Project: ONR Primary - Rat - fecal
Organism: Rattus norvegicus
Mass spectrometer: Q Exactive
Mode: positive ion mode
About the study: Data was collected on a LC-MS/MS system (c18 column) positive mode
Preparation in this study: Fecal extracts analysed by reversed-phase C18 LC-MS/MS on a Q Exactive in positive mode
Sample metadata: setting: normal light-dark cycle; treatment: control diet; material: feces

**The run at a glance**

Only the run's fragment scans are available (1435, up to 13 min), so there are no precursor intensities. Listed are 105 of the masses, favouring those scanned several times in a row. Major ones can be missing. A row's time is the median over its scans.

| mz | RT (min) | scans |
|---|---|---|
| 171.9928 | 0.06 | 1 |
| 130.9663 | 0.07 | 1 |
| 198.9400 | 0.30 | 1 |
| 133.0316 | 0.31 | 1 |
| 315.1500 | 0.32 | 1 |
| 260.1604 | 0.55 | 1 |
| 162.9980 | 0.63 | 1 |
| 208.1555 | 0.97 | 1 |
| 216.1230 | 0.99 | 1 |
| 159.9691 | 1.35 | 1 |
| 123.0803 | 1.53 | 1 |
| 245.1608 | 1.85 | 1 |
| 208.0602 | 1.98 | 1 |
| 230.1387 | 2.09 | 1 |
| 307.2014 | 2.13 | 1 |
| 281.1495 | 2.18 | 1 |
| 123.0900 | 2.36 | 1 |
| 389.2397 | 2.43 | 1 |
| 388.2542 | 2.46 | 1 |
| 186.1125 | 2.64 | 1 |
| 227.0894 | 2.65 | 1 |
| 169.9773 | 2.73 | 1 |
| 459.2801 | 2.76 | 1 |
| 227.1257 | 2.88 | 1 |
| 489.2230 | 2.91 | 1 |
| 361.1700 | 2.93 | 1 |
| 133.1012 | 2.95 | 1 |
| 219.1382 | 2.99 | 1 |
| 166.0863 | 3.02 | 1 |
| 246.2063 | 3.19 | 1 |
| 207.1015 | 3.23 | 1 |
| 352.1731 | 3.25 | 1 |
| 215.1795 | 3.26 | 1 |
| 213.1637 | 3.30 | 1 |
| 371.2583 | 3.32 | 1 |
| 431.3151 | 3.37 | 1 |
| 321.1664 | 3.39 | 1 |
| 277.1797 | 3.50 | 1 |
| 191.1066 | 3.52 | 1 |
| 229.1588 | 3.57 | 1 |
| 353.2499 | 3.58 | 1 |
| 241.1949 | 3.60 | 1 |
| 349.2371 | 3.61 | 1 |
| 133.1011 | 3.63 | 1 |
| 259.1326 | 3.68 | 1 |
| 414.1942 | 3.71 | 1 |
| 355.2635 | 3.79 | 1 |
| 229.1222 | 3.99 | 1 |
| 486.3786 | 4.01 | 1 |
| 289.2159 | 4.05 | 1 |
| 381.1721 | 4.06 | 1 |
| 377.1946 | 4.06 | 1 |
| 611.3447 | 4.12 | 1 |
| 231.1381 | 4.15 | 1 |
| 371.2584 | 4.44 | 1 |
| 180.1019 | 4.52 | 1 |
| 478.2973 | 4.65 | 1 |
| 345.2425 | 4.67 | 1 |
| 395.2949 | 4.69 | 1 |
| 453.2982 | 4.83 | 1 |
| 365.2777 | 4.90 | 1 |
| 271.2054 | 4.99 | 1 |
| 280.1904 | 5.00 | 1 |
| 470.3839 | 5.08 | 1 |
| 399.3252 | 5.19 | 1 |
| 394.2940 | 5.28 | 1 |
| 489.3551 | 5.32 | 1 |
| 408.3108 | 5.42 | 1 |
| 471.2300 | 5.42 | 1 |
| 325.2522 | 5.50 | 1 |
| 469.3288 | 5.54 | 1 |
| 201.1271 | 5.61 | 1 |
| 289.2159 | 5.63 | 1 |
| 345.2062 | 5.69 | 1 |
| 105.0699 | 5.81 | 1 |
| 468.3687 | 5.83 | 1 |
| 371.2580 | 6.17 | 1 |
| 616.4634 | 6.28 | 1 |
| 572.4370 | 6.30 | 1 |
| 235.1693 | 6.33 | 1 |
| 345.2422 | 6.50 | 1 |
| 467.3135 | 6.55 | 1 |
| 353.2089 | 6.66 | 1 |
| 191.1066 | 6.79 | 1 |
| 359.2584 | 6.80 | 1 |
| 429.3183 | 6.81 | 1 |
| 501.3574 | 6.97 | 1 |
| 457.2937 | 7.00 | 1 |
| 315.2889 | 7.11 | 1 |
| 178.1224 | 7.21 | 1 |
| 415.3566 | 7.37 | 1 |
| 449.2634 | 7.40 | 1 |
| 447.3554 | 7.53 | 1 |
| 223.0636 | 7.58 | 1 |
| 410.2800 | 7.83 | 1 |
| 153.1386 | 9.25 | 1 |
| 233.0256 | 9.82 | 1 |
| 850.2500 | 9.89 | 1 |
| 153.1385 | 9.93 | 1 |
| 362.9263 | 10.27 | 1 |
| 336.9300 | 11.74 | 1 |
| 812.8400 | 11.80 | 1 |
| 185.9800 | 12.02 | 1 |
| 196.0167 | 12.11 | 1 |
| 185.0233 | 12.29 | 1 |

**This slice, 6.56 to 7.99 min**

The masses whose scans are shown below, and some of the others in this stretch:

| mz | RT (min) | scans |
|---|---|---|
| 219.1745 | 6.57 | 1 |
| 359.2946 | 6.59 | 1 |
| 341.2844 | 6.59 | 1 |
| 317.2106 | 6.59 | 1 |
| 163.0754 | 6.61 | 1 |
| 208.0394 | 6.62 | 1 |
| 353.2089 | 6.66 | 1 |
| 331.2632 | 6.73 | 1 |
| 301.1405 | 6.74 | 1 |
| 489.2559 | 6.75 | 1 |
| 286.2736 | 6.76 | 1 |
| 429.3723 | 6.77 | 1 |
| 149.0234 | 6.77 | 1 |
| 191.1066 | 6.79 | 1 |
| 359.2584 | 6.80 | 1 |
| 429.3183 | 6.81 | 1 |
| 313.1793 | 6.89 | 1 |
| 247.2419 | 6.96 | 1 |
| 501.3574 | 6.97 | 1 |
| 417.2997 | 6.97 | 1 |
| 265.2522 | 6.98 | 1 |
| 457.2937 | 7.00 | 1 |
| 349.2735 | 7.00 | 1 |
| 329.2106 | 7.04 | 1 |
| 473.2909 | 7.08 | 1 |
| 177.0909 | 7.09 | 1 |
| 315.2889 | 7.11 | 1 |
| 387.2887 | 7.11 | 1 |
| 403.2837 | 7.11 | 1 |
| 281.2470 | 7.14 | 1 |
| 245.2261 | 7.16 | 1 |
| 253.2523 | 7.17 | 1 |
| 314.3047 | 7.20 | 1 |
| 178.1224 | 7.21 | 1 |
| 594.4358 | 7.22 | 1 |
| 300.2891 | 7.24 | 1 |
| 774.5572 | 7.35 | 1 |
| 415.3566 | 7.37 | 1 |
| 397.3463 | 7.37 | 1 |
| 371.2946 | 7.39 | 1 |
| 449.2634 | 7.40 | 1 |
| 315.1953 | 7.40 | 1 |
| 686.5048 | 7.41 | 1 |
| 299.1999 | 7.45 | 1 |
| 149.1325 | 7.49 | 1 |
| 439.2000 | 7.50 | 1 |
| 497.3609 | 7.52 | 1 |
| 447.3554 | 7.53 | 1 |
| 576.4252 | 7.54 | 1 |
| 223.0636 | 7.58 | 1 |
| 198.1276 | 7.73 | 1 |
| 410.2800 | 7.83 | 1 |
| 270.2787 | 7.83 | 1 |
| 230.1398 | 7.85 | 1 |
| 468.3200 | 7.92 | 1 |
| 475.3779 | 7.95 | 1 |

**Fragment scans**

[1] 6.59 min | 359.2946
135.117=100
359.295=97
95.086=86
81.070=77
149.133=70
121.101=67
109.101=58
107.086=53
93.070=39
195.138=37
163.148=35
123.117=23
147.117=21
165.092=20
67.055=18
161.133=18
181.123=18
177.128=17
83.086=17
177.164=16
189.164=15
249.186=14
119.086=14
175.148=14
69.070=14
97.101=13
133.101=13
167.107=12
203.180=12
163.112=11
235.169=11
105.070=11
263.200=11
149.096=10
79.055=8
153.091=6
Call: Fragment formulas: 149.133 C11H17+, 135.117 C10H15+, 95.086 C7H11+, 81.070 C6H9+. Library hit: Lithocholic acid; C24H40O3; [M+H-H2O]+; CC(CCC(=O)O)C1CCC2C3CCC4CC(O)CCC4(C)C3CCC12C.

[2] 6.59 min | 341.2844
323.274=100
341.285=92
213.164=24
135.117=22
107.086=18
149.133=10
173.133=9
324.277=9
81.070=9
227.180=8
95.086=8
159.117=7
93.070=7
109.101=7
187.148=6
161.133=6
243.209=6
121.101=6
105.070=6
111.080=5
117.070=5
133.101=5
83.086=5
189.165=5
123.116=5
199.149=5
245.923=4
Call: Appears at about the same time as scan 1, and together they fit one molecule, C24H40O3, as [M+H-H2O]+ there and [M+H-2H2O]+ here. That would make the ion C24H37O+.

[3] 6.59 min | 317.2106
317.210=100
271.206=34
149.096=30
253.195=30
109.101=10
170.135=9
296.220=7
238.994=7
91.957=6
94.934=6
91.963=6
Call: Fragment formulas: 271.206 C19H27O+, 253.195 C19H25+, 149.096 C10H13O+, 109.101 C8H13+. Ion formula C20H29O3+; adduct and structure open. (p = 1.00).
Structure candidates for C20H30O4 [M+H-H2O]+, most likely first: 0.17 CC(C)C1(O)C=C2C(=O)CC3C(C)(C(=O)O)CCCC3(C)C2CC1; 0.83 something else

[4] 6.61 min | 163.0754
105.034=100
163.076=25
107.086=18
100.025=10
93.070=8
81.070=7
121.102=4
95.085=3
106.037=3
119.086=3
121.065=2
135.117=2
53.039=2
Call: Assigned ions: 107.086 C8H11+, 105.034 C7H5O+. Ion formula C10H11O2+; adduct and structure open. (p = 1.00)

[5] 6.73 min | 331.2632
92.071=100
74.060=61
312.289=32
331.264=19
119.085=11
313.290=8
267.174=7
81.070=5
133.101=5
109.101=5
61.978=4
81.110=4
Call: Small ions: 133.101 C10H13+, 119.085 C9H11+, 92.071 C3H10NO2+, 81.070 C6H9+, 74.060 C3H8NO+.

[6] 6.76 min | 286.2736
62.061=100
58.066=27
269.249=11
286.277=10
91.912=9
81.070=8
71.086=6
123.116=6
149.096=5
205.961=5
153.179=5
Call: Peaks explained: 62.061 C2H8NO+, 58.066 C3H8N+. NAE 15:0, C17H35NO2, [M+H]+; N-acylethanolamine by its class-specific fragments.

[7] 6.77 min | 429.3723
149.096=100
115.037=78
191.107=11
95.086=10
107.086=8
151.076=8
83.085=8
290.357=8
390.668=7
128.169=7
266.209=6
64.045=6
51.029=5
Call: Assigned product ions: 191.107 C12H15O2+, 149.096 C10H13O+. Best ion formula, uncertain: C29H49O2+. (p = 0.64).
Structure candidates for C29H48O2 [M+H]+, most likely first: 0.22 Cc1c(C)c2c(c(C)c1O)C=CC(C)(CCCC(C)CCCC(C)CCCC(C)C)O2; 0.14 CCC(CCC(C)C1CCC2C3C(=O)C=C4CC(O)CCC4(C)C3CCC12C)C(C)C; 0.64 something else

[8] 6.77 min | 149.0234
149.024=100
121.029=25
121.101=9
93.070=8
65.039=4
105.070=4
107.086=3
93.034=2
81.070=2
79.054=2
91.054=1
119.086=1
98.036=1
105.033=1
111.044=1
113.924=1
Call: Peaks explained: 121.029 C7H5O2+, 93.034 C6H5O+, 65.039 C5H5+. Ion formula C8H5O3+; adduct and structure open. (p = 1.00)

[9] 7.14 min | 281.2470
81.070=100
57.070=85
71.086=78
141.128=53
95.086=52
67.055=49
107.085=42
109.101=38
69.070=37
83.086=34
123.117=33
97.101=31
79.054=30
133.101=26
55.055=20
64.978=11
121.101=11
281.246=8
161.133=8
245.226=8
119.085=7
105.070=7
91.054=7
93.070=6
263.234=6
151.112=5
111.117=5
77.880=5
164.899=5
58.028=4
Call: Ion formula C18H33O2+; adduct and structure open. (p = 1.00)

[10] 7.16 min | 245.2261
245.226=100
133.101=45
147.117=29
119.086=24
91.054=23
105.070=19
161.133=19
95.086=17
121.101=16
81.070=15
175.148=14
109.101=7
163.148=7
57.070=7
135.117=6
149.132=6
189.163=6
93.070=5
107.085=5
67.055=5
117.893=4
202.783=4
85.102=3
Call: Fragments: 147.117 C11H15+, 133.101 C10H13+. Ion formula C18H29+; adduct and structure open. (p = 1.00)

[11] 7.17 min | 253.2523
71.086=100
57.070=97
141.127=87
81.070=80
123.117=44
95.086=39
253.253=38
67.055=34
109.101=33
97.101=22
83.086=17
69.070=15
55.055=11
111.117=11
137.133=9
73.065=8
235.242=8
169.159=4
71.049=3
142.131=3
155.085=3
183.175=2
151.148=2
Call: Assigned product ions: 71.086 C5H11+, 57.070 C4H9+. Ion formula C17H33O+; adduct and structure open. (p = 1.00)

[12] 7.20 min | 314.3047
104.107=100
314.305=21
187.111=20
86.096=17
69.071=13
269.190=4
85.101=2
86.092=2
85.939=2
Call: Likely formula C19H39NO2 ([M+H]+, ion C19H40NO2+). (p = 0.95).
Structure candidates for C19H39NO2 [M+H]+, most likely first: 0.16 N-[(2R)-1-hydroxy-3-methylbutan-2-yl]tetradecanamide, CCCCCCCCCCCCCC(=O)NC(CO)C(C)C; 0.84 something else

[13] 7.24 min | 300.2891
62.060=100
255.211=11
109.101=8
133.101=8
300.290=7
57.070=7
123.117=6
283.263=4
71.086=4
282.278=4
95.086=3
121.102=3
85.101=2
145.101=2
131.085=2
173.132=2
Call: Fragments: 123.117 C9H15+, 109.101 C8H13+, 62.060 C2H8NO+, 57.070 C4H9+. Putatively Palmitoylethanolamide (C18H37NO2, [M+H]+): CCCCCCCCCCCCCCCC(=O)NCCO Chain isomers are possible.

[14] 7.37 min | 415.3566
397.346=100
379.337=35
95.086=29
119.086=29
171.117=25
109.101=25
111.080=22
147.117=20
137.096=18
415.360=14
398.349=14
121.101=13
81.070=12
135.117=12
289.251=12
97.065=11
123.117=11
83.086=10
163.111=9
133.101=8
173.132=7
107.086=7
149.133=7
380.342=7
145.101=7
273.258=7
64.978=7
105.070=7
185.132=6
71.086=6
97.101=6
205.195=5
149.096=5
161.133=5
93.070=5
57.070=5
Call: Assigned product ions: 397.346 C28H45O+, 379.337 C28H43+. Likely formula C28H46O2 ([M+H]+, ion C28H47O2+). (p = 0.88) Likely class: Steroids and steroid derivatives.

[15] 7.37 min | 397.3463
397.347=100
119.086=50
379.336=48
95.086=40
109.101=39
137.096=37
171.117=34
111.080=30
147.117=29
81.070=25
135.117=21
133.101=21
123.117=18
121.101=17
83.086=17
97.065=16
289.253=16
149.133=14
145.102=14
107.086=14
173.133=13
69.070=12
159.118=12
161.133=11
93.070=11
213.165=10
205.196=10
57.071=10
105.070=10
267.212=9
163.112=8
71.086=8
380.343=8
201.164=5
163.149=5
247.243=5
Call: Comes out with scan 14, and the two masses fit one molecule, C28H46O2, as [M+H]+ there and [M+H-H2O]+ here. So this ion is probably C28H45O+.

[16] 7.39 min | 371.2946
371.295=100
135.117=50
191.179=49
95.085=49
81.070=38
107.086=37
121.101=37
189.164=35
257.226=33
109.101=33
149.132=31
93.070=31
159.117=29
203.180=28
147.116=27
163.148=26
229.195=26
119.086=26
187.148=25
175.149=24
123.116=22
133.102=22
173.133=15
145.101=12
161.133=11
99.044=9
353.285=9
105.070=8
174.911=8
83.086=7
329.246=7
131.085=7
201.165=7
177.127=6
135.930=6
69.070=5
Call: Fragment formulas: 191.179 C14H23+, 135.117 C10H15+, 95.085 C7H11+. Ion formula C25H39O2+; adduct and structure open. (p = 0.99)

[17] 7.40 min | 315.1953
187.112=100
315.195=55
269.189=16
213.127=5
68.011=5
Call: Fragment formulas: 213.127 C15H17O+, 187.112 C13H15O+. [M+H]+ of C20H26O3: CC(C)c1ccc2c(c1)C(=O)CC1C(C)(C(=O)O)CCCC21C, or an isomer much like it. (p = 0.90). Likely class: Prenol lipids.
Structure candidates for C20H26O3 [M+H]+, most likely first: 0.37 CC(C)c1ccc2c(c1)C(=O)CC1C(C)(C(=O)O)CCCC21C; 0.06 CC(C)c1ccc2c(c1)C(=O)CC1C(C)(C)CCCC21C(=O)O; 0.05 CC(C)c1ccc2c(c1)C(=O)CC1C(C)(OC=O)CCCC21C; 0.04 CC(C)c1ccc2c(c1)CC(=O)C1C(C)(C(=O)O)CCCC21C; 0.04 CC(C)c1ccc2c(c1)C(=O)CC1(C)C(C(=O)O)CCCC21C; 0.44 something else

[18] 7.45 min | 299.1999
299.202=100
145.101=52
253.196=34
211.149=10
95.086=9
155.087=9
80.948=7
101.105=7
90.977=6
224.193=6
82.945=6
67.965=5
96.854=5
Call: Precursor loses CH2O2 to 253.196. Ion formula C20H27O2+; adduct and structure open. A better scan would help confirm this. (p = 0.96)

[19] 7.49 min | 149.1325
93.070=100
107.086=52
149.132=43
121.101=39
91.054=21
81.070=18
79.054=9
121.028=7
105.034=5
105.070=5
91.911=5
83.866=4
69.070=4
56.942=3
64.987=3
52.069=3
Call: Fragment formulas: 121.101 C9H13+, 107.086 C8H11+, 93.070 C7H9+, 91.054 C7H7+, 81.070 C6H9+, 79.054 C6H7+. Ion formula C11H17+; adduct and structure open. (p = 1.00)

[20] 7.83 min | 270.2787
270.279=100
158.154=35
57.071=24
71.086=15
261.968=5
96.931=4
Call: Fragments: 158.154 C9H20NO+, 57.071 C4H9+. Likely formula C17H35NO ([M+H]+, ion C17H36NO+). (p = 0.97).
Structure candidates for C17H35NO [M+H]+, most likely first: 0.28 N,N-bis(2-ethylhexyl)formamide, CCCCC(CC)CN(C=O)CC(CC)CCCC; 0.06 N,N-dioctylformamide, CCCCCCCCN(C=O)CCCCCCCC; 0.04 N-octylnonanamide, CCCCCCCCNC(=O)CCCCCCCC; 0.62 something else

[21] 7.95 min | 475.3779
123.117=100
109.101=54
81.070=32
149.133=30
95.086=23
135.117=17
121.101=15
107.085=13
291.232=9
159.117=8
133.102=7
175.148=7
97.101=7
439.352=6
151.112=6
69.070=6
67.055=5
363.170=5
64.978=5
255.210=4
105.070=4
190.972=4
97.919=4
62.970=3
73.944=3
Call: Ion formula C30H51O4+; adduct and structure open. (p = 0.98)

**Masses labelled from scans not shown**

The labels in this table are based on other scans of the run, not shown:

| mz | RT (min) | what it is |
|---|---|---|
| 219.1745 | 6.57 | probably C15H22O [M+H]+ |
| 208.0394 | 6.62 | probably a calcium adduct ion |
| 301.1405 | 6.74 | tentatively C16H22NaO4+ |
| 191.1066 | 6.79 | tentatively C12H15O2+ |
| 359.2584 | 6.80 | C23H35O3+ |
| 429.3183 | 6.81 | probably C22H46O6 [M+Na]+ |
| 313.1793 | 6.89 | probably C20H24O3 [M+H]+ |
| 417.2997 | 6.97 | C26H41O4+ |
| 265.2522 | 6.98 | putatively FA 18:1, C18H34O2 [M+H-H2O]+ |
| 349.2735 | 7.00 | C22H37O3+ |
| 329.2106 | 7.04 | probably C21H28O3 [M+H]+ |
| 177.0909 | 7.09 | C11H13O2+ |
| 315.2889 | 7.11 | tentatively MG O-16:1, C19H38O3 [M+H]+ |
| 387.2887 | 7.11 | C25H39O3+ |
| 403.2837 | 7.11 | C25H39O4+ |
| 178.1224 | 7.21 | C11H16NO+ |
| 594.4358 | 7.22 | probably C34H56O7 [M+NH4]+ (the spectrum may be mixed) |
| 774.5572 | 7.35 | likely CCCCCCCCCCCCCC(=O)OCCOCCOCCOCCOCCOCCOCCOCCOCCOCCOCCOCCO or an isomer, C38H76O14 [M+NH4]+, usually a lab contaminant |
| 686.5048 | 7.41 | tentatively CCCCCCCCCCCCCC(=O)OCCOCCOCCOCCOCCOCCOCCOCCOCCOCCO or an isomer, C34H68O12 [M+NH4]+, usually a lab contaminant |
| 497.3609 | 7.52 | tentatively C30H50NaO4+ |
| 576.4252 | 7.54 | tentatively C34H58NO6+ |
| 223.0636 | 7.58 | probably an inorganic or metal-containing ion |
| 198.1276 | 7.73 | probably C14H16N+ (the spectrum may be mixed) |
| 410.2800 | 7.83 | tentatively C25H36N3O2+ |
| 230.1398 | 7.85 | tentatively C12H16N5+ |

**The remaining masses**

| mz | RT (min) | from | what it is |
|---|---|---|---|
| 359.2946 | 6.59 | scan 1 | putatively Lithocholic acid, C24H40O3 [M+H-H2O]+ |
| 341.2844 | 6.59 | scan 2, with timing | probably [M+H-2H2O]+ of the molecule that gives 359.2946 (putatively Lithocholic acid) |
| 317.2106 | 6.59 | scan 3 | C20H29O3+ |
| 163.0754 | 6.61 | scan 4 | C10H11O2+ |
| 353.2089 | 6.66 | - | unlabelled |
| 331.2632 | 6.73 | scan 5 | unlabelled |
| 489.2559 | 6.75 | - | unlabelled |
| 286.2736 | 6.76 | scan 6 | NAE 15:0, C17H35NO2 [M+H]+ |
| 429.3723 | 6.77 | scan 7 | tentatively C29H49O2+ |
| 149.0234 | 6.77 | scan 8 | C8H5O3+ |
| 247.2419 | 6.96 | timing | probably [M+H-2H2O]+ of the molecule that gives 265.2522 (putatively FA 18:1) |
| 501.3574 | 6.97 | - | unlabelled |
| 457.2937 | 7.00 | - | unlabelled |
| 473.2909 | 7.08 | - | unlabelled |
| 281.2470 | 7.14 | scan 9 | C18H33O2+ |
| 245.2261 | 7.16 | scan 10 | C18H29+ |
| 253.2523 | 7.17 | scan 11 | C17H33O+ |
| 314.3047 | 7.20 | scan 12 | probably C19H39NO2 [M+H]+ |
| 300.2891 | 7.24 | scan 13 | putatively Palmitoylethanolamide or an isomer, C18H37NO2 [M+H]+ |
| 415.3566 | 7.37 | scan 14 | probably C28H46O2 [M+H]+ |
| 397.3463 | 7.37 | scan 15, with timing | probably [M+H-H2O]+ of the molecule that gives 415.3566 (C28H46O2) |
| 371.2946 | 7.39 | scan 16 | C25H39O2+ |
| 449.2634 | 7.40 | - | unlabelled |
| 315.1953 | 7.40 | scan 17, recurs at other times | CC(C)c1ccc2c(c1)C(=O)CC1C(C)(C(=O)O)CCCC21C or an isomer, C20H26O3 [M+H]+ (perhaps background, or a peak's tail) |
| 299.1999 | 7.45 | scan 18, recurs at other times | probably C20H27O2+ (perhaps background, or a peak's tail) |
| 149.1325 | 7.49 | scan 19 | C11H17+ |
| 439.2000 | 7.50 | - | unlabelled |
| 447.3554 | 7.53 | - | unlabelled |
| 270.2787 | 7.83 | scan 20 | probably C17H35NO [M+H]+ |
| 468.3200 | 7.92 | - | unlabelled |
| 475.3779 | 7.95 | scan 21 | C30H51O4+ |

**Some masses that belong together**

- At 6.59 min, 2 masses probably come from one molecule, putatively Lithocholic acid (C24H40O3): 359.2946 [M+H-H2O]+ and 341.2844 [M+H-2H2O]+.
- At 6.98 min, 2 masses probably come from one molecule, putatively FA 18:1 (C18H34O2): 265.2522 [M+H-H2O]+ and 247.2419 [M+H-2H2O]+.
- At 7.37 min, 2 masses probably come from one molecule, C28H46O2: 415.3566 [M+H]+ and 397.3463 [M+H-H2O]+.